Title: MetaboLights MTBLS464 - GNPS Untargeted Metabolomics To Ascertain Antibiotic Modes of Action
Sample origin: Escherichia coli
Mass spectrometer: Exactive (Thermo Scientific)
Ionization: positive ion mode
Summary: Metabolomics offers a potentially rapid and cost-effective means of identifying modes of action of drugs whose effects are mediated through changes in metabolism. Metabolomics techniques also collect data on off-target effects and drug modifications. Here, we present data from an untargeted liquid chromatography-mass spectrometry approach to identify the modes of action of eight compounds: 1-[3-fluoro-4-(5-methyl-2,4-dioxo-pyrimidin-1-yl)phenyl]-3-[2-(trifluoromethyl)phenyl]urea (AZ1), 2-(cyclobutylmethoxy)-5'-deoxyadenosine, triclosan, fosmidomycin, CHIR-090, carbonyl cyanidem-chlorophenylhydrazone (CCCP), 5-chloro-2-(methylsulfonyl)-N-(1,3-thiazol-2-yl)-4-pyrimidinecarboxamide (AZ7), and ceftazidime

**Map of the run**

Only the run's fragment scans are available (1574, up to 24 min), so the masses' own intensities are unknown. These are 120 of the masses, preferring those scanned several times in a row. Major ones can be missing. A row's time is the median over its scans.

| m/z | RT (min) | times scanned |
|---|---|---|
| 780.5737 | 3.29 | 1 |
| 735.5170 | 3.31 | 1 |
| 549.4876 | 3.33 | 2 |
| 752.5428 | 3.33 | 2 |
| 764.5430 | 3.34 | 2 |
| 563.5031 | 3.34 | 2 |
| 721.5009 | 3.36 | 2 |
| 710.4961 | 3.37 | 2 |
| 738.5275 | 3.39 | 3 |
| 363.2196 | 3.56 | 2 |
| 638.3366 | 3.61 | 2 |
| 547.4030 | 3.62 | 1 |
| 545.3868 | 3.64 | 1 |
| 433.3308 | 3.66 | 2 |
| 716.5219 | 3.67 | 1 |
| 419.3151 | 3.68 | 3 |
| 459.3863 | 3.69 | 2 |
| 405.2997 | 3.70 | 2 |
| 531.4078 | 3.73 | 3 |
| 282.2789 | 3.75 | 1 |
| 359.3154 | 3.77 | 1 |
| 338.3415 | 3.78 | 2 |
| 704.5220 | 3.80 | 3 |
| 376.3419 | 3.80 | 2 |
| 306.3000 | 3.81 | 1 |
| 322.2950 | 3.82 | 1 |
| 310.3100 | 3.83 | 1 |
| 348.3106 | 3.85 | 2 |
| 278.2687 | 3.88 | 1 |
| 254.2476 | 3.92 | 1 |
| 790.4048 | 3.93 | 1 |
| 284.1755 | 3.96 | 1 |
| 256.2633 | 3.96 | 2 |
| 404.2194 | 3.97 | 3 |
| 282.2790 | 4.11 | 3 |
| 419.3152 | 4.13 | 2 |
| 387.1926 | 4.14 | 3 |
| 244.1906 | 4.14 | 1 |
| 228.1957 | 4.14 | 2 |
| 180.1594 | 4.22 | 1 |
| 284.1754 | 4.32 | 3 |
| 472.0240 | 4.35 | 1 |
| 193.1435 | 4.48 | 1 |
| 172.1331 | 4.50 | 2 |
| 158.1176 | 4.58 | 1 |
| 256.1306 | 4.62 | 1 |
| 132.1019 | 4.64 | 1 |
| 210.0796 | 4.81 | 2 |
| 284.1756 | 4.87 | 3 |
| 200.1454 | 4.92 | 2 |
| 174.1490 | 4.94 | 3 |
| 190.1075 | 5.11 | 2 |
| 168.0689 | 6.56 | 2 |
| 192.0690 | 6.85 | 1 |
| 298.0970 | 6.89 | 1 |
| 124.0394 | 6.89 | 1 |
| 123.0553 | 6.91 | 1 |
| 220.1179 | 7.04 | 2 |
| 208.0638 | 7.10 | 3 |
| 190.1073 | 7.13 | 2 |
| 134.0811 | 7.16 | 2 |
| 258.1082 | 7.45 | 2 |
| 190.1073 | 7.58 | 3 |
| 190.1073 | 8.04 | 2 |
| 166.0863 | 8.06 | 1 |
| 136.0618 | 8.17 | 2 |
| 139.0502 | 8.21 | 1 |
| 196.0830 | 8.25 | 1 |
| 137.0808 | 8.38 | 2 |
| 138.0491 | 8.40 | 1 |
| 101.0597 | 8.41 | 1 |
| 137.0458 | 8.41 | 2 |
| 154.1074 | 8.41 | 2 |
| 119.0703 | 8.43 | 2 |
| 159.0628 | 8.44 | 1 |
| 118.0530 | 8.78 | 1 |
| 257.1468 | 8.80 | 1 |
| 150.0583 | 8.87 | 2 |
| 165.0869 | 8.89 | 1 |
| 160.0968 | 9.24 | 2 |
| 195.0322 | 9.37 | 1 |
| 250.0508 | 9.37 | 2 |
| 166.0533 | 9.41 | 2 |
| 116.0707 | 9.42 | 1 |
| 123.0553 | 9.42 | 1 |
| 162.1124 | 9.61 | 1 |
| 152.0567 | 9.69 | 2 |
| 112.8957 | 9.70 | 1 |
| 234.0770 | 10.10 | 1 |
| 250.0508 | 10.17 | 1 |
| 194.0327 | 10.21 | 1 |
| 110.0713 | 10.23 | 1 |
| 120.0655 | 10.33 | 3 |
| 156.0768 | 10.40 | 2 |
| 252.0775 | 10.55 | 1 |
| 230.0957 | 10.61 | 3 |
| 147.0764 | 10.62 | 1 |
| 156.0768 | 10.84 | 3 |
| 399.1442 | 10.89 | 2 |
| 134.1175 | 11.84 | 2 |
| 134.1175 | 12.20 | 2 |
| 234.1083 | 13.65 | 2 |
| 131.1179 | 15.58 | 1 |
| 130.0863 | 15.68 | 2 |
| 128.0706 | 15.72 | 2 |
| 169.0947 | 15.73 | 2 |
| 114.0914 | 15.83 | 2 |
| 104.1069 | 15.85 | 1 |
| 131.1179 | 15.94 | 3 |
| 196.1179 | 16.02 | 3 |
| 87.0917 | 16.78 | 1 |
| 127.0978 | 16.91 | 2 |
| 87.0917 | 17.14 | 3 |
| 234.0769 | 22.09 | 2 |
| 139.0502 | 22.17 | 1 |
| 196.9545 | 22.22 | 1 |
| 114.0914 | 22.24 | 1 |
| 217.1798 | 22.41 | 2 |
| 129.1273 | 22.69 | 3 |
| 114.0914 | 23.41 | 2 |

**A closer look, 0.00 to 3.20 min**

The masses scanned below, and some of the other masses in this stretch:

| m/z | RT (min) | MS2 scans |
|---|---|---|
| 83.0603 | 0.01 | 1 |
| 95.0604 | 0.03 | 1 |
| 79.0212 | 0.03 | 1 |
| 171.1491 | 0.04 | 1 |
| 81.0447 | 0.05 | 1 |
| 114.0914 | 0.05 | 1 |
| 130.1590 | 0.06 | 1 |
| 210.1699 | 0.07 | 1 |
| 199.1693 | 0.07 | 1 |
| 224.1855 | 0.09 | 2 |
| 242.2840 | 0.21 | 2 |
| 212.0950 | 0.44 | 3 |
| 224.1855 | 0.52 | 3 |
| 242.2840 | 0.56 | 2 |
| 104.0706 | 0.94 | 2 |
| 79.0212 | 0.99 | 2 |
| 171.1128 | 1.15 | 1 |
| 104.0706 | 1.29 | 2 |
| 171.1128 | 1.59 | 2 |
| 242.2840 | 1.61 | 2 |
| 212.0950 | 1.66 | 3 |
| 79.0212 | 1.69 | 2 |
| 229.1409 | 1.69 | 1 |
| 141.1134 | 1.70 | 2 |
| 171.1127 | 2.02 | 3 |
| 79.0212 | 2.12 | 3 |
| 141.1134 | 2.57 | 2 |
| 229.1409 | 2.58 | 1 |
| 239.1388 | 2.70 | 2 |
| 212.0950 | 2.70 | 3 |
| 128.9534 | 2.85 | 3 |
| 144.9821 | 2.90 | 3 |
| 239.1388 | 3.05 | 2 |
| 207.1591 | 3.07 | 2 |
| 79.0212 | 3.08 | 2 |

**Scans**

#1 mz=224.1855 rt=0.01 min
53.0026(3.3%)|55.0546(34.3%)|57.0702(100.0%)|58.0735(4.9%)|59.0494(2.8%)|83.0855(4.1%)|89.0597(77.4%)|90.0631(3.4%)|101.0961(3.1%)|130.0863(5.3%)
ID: [M+NH4]+ of C10H22O4: Triethylene glycol monobutyl ether, CCCCOCCOCCOCCO. (p = 0.98). Class: Organooxygen compounds.
Possible structures for C10H22O4 [M+NH4]+ (probability): Triethylene glycol monobutyl ether, CCCCOCCOCCOCCO, p=0.98; none of these, p=0.02
Annotated peaks: 55.0546 = C4H7+; 57.0702 = C4H9+ (piece *CCCC); 83.0855 = C6H11+; 89.0597 = C4H9O2+ (piece *CCOCCO)

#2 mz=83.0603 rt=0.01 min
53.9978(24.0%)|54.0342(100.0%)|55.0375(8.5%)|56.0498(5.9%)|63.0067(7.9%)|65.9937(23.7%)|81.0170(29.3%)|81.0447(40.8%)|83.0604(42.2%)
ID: Ion C4H7N2+, likely [M+H]+ of C4H6N2; structure open.

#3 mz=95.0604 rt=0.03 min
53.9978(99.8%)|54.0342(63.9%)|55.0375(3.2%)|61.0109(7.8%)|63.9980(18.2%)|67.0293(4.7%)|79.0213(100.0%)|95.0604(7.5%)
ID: Tentative composition C5H7N2+. This spectrum alone may not be enough to confirm it. Much of the strong signal is not assigned to this ion.

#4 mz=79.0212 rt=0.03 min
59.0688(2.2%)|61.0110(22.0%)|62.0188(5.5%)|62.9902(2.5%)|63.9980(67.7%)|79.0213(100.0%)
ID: [M+H]+ of C2H6OS: Dimethyl sulfoxide, C[S+](C)[O-]. (p = 0.91).
Possible structures for C2H6OS [M+H]+ (probability): Dimethyl sulfoxide, C[S+](C)[O-], p=0.91; none of these, p=0.09
Annotated peaks: 61.0110 = C2H5S+ loss of H2O; 79.0213 = C2H7OS+ (precursor)

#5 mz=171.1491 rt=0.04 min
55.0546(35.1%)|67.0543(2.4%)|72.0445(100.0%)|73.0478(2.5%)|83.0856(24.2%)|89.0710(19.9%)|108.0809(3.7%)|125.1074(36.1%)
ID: Tentatively 3-Cyclohexyl-1,1-dimethylurea, CN(C)C(=O)NC1CCCCC1 (C9H18N2O, [M+H]+). (p = 0.51).
Possible structures for C9H18N2O [M+H]+ (probability): 3-Cyclohexyl-1,1-dimethylurea, CN(C)C(=O)NC1CCCCC1, p=0.51; none of these, p=0.49
Annotated peaks: 55.0546 = C4H7+; 72.0445 = C3H6NO+ loss of C6H13N; 83.0856 = C6H11+ loss of C3H8N2O; 89.0710 = C3H9N2O+ loss of C6H10; 125.1074 = C7H13N2+ loss of C2H6O

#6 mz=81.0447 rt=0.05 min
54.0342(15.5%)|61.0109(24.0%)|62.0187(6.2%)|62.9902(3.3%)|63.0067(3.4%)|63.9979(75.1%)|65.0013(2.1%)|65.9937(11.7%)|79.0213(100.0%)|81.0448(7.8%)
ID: Tentative composition C4H5N2+. This spectrum alone may not be enough to confirm it. Much of the strong signal is not assigned to this ion.

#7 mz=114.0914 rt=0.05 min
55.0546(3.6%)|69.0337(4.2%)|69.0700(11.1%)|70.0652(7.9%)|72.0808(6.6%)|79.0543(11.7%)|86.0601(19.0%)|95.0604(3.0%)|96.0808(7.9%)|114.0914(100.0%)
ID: Composition C6H12NO+; not identified further. (p = 1.00).
Annotated peaks: 55.0546 = C4H7+ loss of C2H5NO; 69.0337 = C4H5O+ loss of C2H7N; 69.0700 = C5H9+ loss of CH3NO; 70.0652 = C4H8N+ loss of C2H4O; 72.0808 = C4H10N+ loss of C2H2O; 79.0543 = C6H7+ loss of H2O + NH3; 86.0601 = C4H8NO+ loss of C2H4; 96.0808 = C6H10N+ loss of H2O; 114.0914 = C6H12NO+ (precursor)

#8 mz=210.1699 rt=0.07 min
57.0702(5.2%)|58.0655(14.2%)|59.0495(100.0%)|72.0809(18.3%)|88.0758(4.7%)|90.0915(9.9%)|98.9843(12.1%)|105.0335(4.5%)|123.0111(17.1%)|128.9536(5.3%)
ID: Ion C9H24NO4+, likely [M+NH4]+ of C9H20O4; structure open. (p = 0.82).
Annotated peaks: 57.0702 = C4H9+; 59.0495 = C3H7O+

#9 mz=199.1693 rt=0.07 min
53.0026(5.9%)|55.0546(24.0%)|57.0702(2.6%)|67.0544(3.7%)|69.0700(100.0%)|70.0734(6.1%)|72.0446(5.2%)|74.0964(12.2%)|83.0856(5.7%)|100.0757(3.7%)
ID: Composition C12H23O2+; not identified further. (p = 1.00).
Annotated peaks: 53.0026 = C3HO+; 55.0546 = C4H7+; 69.0700 = C5H9+; 83.0856 = C6H11+

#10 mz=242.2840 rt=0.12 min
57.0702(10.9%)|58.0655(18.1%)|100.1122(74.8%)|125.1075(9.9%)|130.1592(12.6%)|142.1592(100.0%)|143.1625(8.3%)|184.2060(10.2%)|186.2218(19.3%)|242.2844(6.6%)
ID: Tetrabutylammonium, C16H36N, [M]+, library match (level 2). SMILES CCCC[N+](CCCC)(CCCC)CCCC. (Organic nitrogen compounds > Organonitrogen compounds).
Annotated peaks: 58.0655 = C3H8N+; 100.1122 = C6H14N+; 130.1592 = C8H20N+; 142.1592 = C9H20N+; 184.2060 = C12H26N+ loss of C4H10; 186.2218 = C12H28N+ loss of C4H8; 242.2844 = C16H36N+ (precursor)

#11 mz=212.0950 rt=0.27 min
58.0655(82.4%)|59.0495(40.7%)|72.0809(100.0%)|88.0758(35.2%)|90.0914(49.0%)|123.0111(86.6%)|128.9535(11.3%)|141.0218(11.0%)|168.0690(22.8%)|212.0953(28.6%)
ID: Composition C7H18NO4S+; not identified further. (p = 1.00).
Annotated peaks: 58.0655 = C3H8N+; 59.0495 = C3H7O+; 72.0809 = C4H10N+; 88.0758 = C4H10NO+; 90.0914 = C4H12NO+; 123.0111 = C3H7O3S+ loss of C4H11NO; 141.0218 = C3H9O4S+ loss of C4H9N; 168.0690 = C5H14NO3S+ loss of C2H4O; 212.0953 = C7H18NO4S+ (precursor)

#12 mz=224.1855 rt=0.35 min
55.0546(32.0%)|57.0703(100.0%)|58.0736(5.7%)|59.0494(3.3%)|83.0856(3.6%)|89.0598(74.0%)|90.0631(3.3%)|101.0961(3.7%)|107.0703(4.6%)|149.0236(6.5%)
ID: [M+NH4]+ of C10H22O4: Triethylene glycol monobutyl ether, CCCCOCCOCCOCCO. (p = 0.99). Class: Organooxygen compounds.
Possible structures for C10H22O4 [M+NH4]+ (probability): Triethylene glycol monobutyl ether, CCCCOCCOCCOCCO, p=0.99; none of these, p=0.01
Annotated peaks: 55.0546 = C4H7+; 57.0703 = C4H9+ (piece *CCCC); 89.0598 = C4H9O2+ (piece *CCOCCO); 107.0703 = C4H11O3+ (piece *OCCOCCO)

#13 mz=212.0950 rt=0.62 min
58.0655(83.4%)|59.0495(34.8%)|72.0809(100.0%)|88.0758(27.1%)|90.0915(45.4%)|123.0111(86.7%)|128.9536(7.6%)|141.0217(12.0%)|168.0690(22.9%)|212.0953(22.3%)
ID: Composition C7H18NO4S+; not identified further. (p = 1.00). Class: Organic sulfonic acids and derivatives.
Annotated peaks: 58.0655 = C3H8N+; 59.0495 = C3H7O+; 72.0809 = C4H10N+; 88.0758 = C4H10NO+; 90.0915 = C4H12NO+; 123.0111 = C3H7O3S+ loss of C4H11NO; 141.0217 = C3H9O4S+ loss of C4H9N; 168.0690 = C5H14NO3S+ loss of C2H4O; 212.0953 = C7H18NO4S+ (precursor)

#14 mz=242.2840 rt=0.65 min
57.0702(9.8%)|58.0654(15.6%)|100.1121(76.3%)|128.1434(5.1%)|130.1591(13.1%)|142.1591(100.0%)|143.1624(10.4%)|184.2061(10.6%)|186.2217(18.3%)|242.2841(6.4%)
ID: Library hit: Tetrabutylammonium; C16H36N; [M]+; C(C)CC[N+](CCCC)(CCCC)CCCC. No standard was run, so an isomer is possible. Class: Organic nitrogen compounds / Organonitrogen compounds.
Annotated peaks: 58.0654 = C3H8N+; 100.1121 = C6H14N+; 128.1434 = C8H18N+; 130.1591 = C8H20N+; 142.1591 = C9H20N+; 184.2061 = C12H26N+ loss of C4H10; 186.2217 = C12H28N+ loss of C4H8; 242.2841 = C16H36N+ (precursor)

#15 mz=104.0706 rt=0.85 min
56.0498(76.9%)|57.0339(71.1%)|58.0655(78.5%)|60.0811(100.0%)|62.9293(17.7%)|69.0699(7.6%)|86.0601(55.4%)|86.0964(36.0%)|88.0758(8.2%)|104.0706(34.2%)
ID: Composition C4H10NO2+; not identified further. (p = 1.00). Class: Carboxylic acids and derivatives.
Annotated peaks: 56.0498 = C3H6N+ loss of CH4O2; 57.0339 = C3H5O+ loss of CH5NO; 58.0655 = C3H8N+ loss of CH2O2; 60.0811 = C3H10N+ loss of CO2; 86.0601 = C4H8NO+ loss of H2O; 104.0706 = C4H10NO2+ (precursor)

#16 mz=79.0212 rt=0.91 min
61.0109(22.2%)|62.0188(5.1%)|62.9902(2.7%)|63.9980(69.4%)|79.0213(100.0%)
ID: Likely Dimethyl sulfoxide, C[S+](C)[O-] or a close isomer (C2H6OS, [M+H]+). (p = 0.87).
Possible structures for C2H6OS [M+H]+ (probability): Dimethyl sulfoxide, C[S+](C)[O-], p=0.45; none of these, p=0.55
Annotated peaks: 61.0109 = C2H5S+ loss of H2O; 79.0213 = C2H7OS+ (precursor)

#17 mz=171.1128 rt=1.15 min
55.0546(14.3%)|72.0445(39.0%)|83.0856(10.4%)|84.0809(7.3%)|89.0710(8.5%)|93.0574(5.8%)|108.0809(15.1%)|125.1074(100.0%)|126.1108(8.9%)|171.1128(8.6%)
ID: Ion C8H15N2O2+, likely [M+H]+ of C8H14N2O2; structure open. (p = 0.96). Class: Carboxylic acids and derivatives.
Annotated peaks: 55.0546 = C4H7+; 72.0445 = C3H6NO+ loss of C5H9NO; 83.0856 = C6H11+ loss of C2H4N2O2; 84.0809 = C5H10N+ loss of C3H5NO2; 89.0710 = C3H9N2O+ loss of C5H6O; 108.0809 = C7H10N+ loss of CH5NO2; 125.1074 = C7H13N2+ loss of CH2O2; 171.1128 = C8H15N2O2+ (precursor)

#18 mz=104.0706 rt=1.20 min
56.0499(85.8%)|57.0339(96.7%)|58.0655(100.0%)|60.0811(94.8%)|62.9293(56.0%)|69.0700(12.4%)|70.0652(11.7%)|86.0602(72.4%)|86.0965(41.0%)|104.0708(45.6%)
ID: Composition C4H10NO2+; not identified further. (p = 1.00). Class: Carboxylic acids and derivatives.
Annotated peaks: 56.0499 = C3H6N+ loss of CH4O2; 57.0339 = C3H5O+ loss of CH5NO; 58.0655 = C3H8N+ loss of CH2O2; 60.0811 = C3H10N+ loss of CO2; 86.0602 = C4H8NO+ loss of H2O; 104.0708 = C4H10NO2+ (precursor)

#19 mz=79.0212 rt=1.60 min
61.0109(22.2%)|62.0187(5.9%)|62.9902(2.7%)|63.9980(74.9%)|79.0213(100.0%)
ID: Likely Dimethyl sulfoxide, C[S+](C)[O-] or a close isomer (C2H6OS, [M+H]+). (p = 0.87).
Possible structures for C2H6OS [M+H]+ (probability): Dimethyl sulfoxide, C[S+](C)[O-], p=0.45; none of these, p=0.55
Annotated peaks: 61.0109 = C2H5S+ loss of H2O; 79.0213 = C2H7OS+ (precursor)

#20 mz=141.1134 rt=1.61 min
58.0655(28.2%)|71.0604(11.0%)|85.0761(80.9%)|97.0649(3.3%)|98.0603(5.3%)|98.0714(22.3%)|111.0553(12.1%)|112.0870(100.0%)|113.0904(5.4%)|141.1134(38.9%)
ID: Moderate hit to Methenamine, N12CN3CN(C1)CN(C3)C2; C6H12N4 as [M+H]+. The formula is firmer than the structure. (Organoheterocyclic compounds / Triazinanes).
Annotated peaks: 58.0655 = C3H8N+ loss of C3H5N3; 71.0604 = C3H7N2+ loss of C3H6N2; 85.0761 = C4H9N2+ loss of C2H4N2; 98.0714 = C4H8N3+ loss of C2H5N; 112.0870 = C5H10N3+ loss of CH3N; 141.1134 = C6H13N4+ (precursor)

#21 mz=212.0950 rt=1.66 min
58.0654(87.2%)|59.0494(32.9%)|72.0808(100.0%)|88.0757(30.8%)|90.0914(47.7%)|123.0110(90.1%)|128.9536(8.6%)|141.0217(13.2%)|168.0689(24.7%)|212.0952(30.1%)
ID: Composition C7H18NO4S+; not identified further. (p = 0.98). Class: Organic sulfonic acids and derivatives.
Possible structures for C7H17NO4S [M]+ (probability): C[N+](C)(CCO)CCCS(=O)(=O)[O-], p=0.30; none of these, p=0.70
Annotated peaks: 58.0654 = C3H8N+; 59.0494 = C3H7O+; 72.0808 = C4H10N+; 88.0757 = C4H10NO+; 90.0914 = C4H12NO+; 123.0110 = C3H7O3S+ loss of C4H11NO; 141.0217 = C3H9O4S+ loss of C4H9N; 168.0689 = C5H14NO3S+ loss of C2H4O; 212.0952 = C7H18NO4S+ (precursor)

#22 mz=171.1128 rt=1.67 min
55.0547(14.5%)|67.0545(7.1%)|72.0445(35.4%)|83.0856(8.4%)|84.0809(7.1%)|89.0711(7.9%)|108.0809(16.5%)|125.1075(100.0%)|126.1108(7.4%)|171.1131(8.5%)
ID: Ion C8H15N2O2+, likely [M+H]+ of C8H14N2O2; structure open. (p = 0.96). Class: Carboxylic acids and derivatives.
Annotated peaks: 55.0547 = C4H7+; 67.0545 = C5H7+; 72.0445 = C3H6NO+ loss of C5H9NO; 83.0856 = C6H11+ loss of C2H4N2O2; 84.0809 = C5H10N+ loss of C3H5NO2; 89.0711 = C3H9N2O+ loss of C5H6O; 108.0809 = C7H10N+ loss of CH5NO2; 125.1075 = C7H13N2+ loss of CH2O2; 171.1131 = C8H15N2O2+ (precursor)

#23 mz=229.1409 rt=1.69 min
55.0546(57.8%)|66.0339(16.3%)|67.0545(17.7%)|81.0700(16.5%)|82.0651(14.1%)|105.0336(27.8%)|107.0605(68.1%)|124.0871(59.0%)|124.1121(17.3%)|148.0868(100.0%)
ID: Composition C10H22NaO4+; not identified further. This ion alone may not settle the call.

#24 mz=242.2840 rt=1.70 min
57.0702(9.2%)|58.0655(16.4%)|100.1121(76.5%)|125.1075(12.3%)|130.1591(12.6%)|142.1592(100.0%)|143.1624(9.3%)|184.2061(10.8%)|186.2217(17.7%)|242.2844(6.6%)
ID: [M]+ of C16H36N: Tetrabutylammonium, CCCC[N+](CCCC)(CCCC)CCCC. (p = 0.94). Class: Organonitrogen compounds.
Possible structures for C16H36N [M]+ (probability): Tetrabutylammonium, CCCC[N+](CCCC)(CCCC)CCCC, p=0.94; none of these, p=0.06
Annotated peaks: 57.0702 = C4H9+ (piece *CCCC); 58.0655 = C3H8N+; 100.1121 = C6H14N+; 130.1591 = C8H20N+; 142.1592 = C9H20N+; 184.2061 = C12H26N+ loss of C4H10; 186.2217 = C12H28N+ loss of C4H8; 242.2844 = C16H36N+ (precursor)

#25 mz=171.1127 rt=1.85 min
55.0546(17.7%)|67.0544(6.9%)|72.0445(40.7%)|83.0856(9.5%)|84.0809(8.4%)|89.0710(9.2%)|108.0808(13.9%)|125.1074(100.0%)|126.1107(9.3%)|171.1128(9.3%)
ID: Ion C8H15N2O2+, likely [M+H]+ of C8H14N2O2; structure open. (p = 0.96). Class: Carboxylic acids and derivatives.
Annotated peaks: 55.0546 = C4H7+; 67.0544 = C5H7+; 72.0445 = C3H6NO+ loss of C5H9NO; 83.0856 = C6H11+ loss of C2H4N2O2; 84.0809 = C5H10N+ loss of C3H5NO2; 89.0710 = C3H9N2O+ loss of C5H6O; 108.0808 = C7H10N+ loss of CH5NO2; 125.1074 = C7H13N2+ loss of CH2O2; 171.1128 = C8H15N2O2+ (precursor)

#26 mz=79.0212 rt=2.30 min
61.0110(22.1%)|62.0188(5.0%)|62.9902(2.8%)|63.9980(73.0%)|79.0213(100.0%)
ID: Likely Dimethyl sulfoxide, C[S+](C)[O-] or a close isomer (C2H6OS, [M+H]+). (p = 0.78).
Possible structures for C2H6OS [M+H]+ (probability): Dimethyl sulfoxide, C[S+](C)[O-], p=0.39; none of these, p=0.61
Annotated peaks: 61.0110 = C2H5S+ loss of H2O; 79.0213 = C2H7OS+ (precursor)

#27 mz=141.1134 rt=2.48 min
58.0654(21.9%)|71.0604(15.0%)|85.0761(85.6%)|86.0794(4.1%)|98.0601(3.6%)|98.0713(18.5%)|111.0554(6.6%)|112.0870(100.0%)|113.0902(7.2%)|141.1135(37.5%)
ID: [M+H]+ of Methenamine (C6H12N4); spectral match. C1N2CN3CN1CN(C2)C3. Class: Triazinanes.
Annotated peaks: 58.0654 = C3H8N+ loss of C3H5N3; 71.0604 = C3H7N2+ loss of C3H6N2; 85.0761 = C4H9N2+ loss of C2H4N2; 98.0713 = C4H8N3+ loss of C2H5N; 112.0870 = C5H10N3+ loss of CH3N; 141.1135 = C6H13N4+ (precursor)

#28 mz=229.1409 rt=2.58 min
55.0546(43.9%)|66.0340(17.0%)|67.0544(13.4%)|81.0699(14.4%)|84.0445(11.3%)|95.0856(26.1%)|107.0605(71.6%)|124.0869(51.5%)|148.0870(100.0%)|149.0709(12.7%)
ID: Composition C10H22NaO4+; not identified further. This ion alone may not settle the call.

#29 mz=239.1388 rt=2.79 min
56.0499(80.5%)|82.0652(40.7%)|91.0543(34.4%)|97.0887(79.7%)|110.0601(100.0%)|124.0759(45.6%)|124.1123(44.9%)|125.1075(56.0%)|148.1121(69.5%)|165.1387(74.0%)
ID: Tentative composition C12H19N2O3+. This spectrum alone may not be enough to confirm it. (p = 0.78).
Annotated peaks: 56.0499 = C3H6N+; 82.0652 = C5H8N+; 91.0543 = C7H7+; 110.0601 = C6H8NO+; 124.0759 = C7H10NO+; 124.1123 = C8H14N+; 125.1075 = C7H13N2+; 148.1121 = C10H14N+ loss of C2H5NO3; 165.1387 = C10H17N2+ loss of C2H2O3

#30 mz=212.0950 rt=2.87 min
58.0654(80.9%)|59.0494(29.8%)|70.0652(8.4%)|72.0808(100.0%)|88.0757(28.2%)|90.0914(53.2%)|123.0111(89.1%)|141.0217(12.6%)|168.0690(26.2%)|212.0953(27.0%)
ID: Composition C7H18NO4S+; not identified further. (p = 1.00). Class: Organic sulfonic acids and derivatives.
Annotated peaks: 58.0654 = C3H8N+; 59.0494 = C3H7O+; 70.0652 = C4H8N+; 72.0808 = C4H10N+; 88.0757 = C4H10NO+; 90.0914 = C4H12NO+; 123.0111 = C3H7O3S+ loss of C4H11NO; 141.0217 = C3H9O4S+ loss of C4H9N; 168.0690 = C5H14NO3S+ loss of C2H4O; 212.0953 = C7H18NO4S+ (precursor)

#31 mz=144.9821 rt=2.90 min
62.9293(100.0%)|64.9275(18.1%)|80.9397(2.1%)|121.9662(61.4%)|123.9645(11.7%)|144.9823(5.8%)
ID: Reads as inorganic or metal-containing ion. (p = 0.80)

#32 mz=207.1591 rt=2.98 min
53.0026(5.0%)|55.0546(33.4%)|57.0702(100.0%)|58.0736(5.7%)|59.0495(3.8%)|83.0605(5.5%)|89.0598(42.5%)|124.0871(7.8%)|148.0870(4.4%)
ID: Tentatively Triethylene glycol monobutyl ether, CCCCOCCOCCOCCO or a related isomer (C10H22O4, [M+H]+). (p = 0.54). Class: Organooxygen compounds.
Possible structures for C10H22O4 [M+H]+ (probability): Triethylene glycol monobutyl ether, CCCCOCCOCCOCCO, p=0.38; none of these, p=0.62
Annotated peaks: 53.0026 = C3HO+; 55.0546 = C4H7+; 57.0702 = C4H9+; 89.0598 = C4H9O2+

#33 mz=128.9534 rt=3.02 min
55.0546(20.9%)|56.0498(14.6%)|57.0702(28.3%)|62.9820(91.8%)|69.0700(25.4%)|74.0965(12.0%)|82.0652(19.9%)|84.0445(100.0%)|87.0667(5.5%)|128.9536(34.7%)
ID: No annotation.

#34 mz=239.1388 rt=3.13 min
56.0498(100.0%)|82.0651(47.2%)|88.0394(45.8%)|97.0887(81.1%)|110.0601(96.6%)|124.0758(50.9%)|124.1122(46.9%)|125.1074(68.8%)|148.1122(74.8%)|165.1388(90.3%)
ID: Tentative composition C12H19N2O3+. This spectrum alone may not be enough to confirm it. (p = 0.78).
Annotated peaks: 56.0498 = C3H6N+; 82.0651 = C5H8N+; 88.0394 = C3H6NO2+; 110.0601 = C6H8NO+; 124.0758 = C7H10NO+; 124.1122 = C8H14N+; 125.1074 = C7H13N2+; 148.1122 = C10H14N+ loss of C2H5NO3; 165.1388 = C10H17N2+ loss of C2H2O3

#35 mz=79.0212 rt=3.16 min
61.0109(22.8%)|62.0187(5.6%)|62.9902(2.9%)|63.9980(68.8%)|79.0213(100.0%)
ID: Likely Dimethyl sulfoxide, C[S+](C)[O-] or a close isomer (C2H6OS, [M+H]+). (p = 0.78).
Possible structures for C2H6OS [M+H]+ (probability): Dimethyl sulfoxide, C[S+](C)[O-], p=0.39; none of these, p=0.61
Annotated peaks: 61.0109 = C2H5S+ loss of H2O; 62.9902 = CH3OS+ loss of CH4; 79.0213 = C2H7OS+ (precursor)

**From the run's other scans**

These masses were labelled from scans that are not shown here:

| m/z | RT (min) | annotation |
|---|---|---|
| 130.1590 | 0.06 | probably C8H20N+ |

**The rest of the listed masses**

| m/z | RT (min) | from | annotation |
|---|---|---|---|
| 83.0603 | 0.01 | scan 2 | probably C4H6N2 [M+H]+ |
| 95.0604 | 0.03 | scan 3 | tentatively C5H7N2+ (the spectrum may be mixed) |
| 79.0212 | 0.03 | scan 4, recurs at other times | Dimethyl sulfoxide, C2H6OS [M+H]+, usually a lab contaminant (perhaps background, or a peak's tail) |
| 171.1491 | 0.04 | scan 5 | tentatively 3-Cyclohexyl-1,1-dimethylurea, C9H18N2O [M+H]+ |
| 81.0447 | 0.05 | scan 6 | tentatively C4H5N2+ (the spectrum may be mixed) |
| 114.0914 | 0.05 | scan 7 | C6H12NO+ |
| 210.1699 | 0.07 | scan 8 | probably C9H20O4 [M+NH4]+ |
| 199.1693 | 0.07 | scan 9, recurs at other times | C12H23O2+ (perhaps background, or a peak's tail) |
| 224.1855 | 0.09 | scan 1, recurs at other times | Triethylene glycol monobutyl ether, C10H22O4 [M+NH4]+, usually a lab contaminant (perhaps background, or a peak's tail) |
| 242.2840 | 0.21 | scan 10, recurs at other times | putatively Tetrabutylammonium, C16H36N [M]+, usually a lab contaminant (perhaps background, or a peak's tail) |
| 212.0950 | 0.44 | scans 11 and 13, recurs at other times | C7H18NO4S+ (perhaps background, or a peak's tail) |
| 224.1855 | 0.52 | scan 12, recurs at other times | Triethylene glycol monobutyl ether, C10H22O4 [M+NH4]+, usually a lab contaminant (perhaps background, or a peak's tail) |
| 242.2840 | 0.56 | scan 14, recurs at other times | putatively Tetrabutylammonium, C16H36N [M]+, usually a lab contaminant (perhaps background, or a peak's tail) |
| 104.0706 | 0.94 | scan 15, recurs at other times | C4H10NO2+ (perhaps background, or a peak's tail) |
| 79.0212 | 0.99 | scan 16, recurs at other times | likely Dimethyl sulfoxide or an isomer, C2H6OS [M+H]+, usually a lab contaminant (perhaps background, or a peak's tail) |
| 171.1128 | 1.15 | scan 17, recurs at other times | probably C8H14N2O2 [M+H]+ (perhaps background, or a peak's tail) |
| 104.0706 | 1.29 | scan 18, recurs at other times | C4H10NO2+ (perhaps background, or a peak's tail) |
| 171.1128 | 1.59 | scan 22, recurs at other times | probably C8H14N2O2 [M+H]+ (perhaps background, or a peak's tail) |
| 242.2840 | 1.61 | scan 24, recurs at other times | Tetrabutylammonium, C16H36N [M]+, usually a lab contaminant (perhaps background, or a peak's tail) |
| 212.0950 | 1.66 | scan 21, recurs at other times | C7H18NO4S+ (perhaps background, or a peak's tail) |
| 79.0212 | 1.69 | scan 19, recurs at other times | likely Dimethyl sulfoxide or an isomer, C2H6OS [M+H]+, usually a lab contaminant (perhaps background, or a peak's tail) |
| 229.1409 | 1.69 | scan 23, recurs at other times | probably C10H22NaO4+ (perhaps background, or a peak's tail) |
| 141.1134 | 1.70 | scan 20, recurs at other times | tentatively Methenamine or an isomer, C6H12N4 [M+H]+, usually a lab contaminant (perhaps background, or a peak's tail) |
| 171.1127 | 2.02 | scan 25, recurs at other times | probably C8H14N2O2 [M+H]+ (perhaps background, or a peak's tail) |
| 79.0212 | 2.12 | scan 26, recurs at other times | likely Dimethyl sulfoxide or an isomer, C2H6OS [M+H]+, usually a lab contaminant (perhaps background, or a peak's tail) |
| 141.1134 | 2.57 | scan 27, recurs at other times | putatively Methenamine, C6H12N4 [M+H]+, usually a lab contaminant (perhaps background, or a peak's tail) |
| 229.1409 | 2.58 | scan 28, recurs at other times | probably C10H22NaO4+ (perhaps background, or a peak's tail) |
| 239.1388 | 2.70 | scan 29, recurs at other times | tentatively C12H19N2O3+ (perhaps background, or a peak's tail) |
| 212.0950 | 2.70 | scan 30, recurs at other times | C7H18NO4S+ (perhaps background, or a peak's tail) |
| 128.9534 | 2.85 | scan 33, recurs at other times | no label (perhaps background, or a peak's tail) |
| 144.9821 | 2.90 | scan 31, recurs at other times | probably an inorganic or metal-containing ion (perhaps background, or a peak's tail) |
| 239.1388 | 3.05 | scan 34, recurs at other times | tentatively C12H19N2O3+ (perhaps background, or a peak's tail) |
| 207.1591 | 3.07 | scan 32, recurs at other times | tentatively Triethylene glycol monobutyl ether or an isomer, C10H22O4 [M+H]+, usually a lab contaminant (perhaps background, or a peak's tail) |
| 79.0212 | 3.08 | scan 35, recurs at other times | likely Dimethyl sulfoxide or an isomer, C2H6OS [M+H]+, usually a lab contaminant (perhaps background, or a peak's tail) |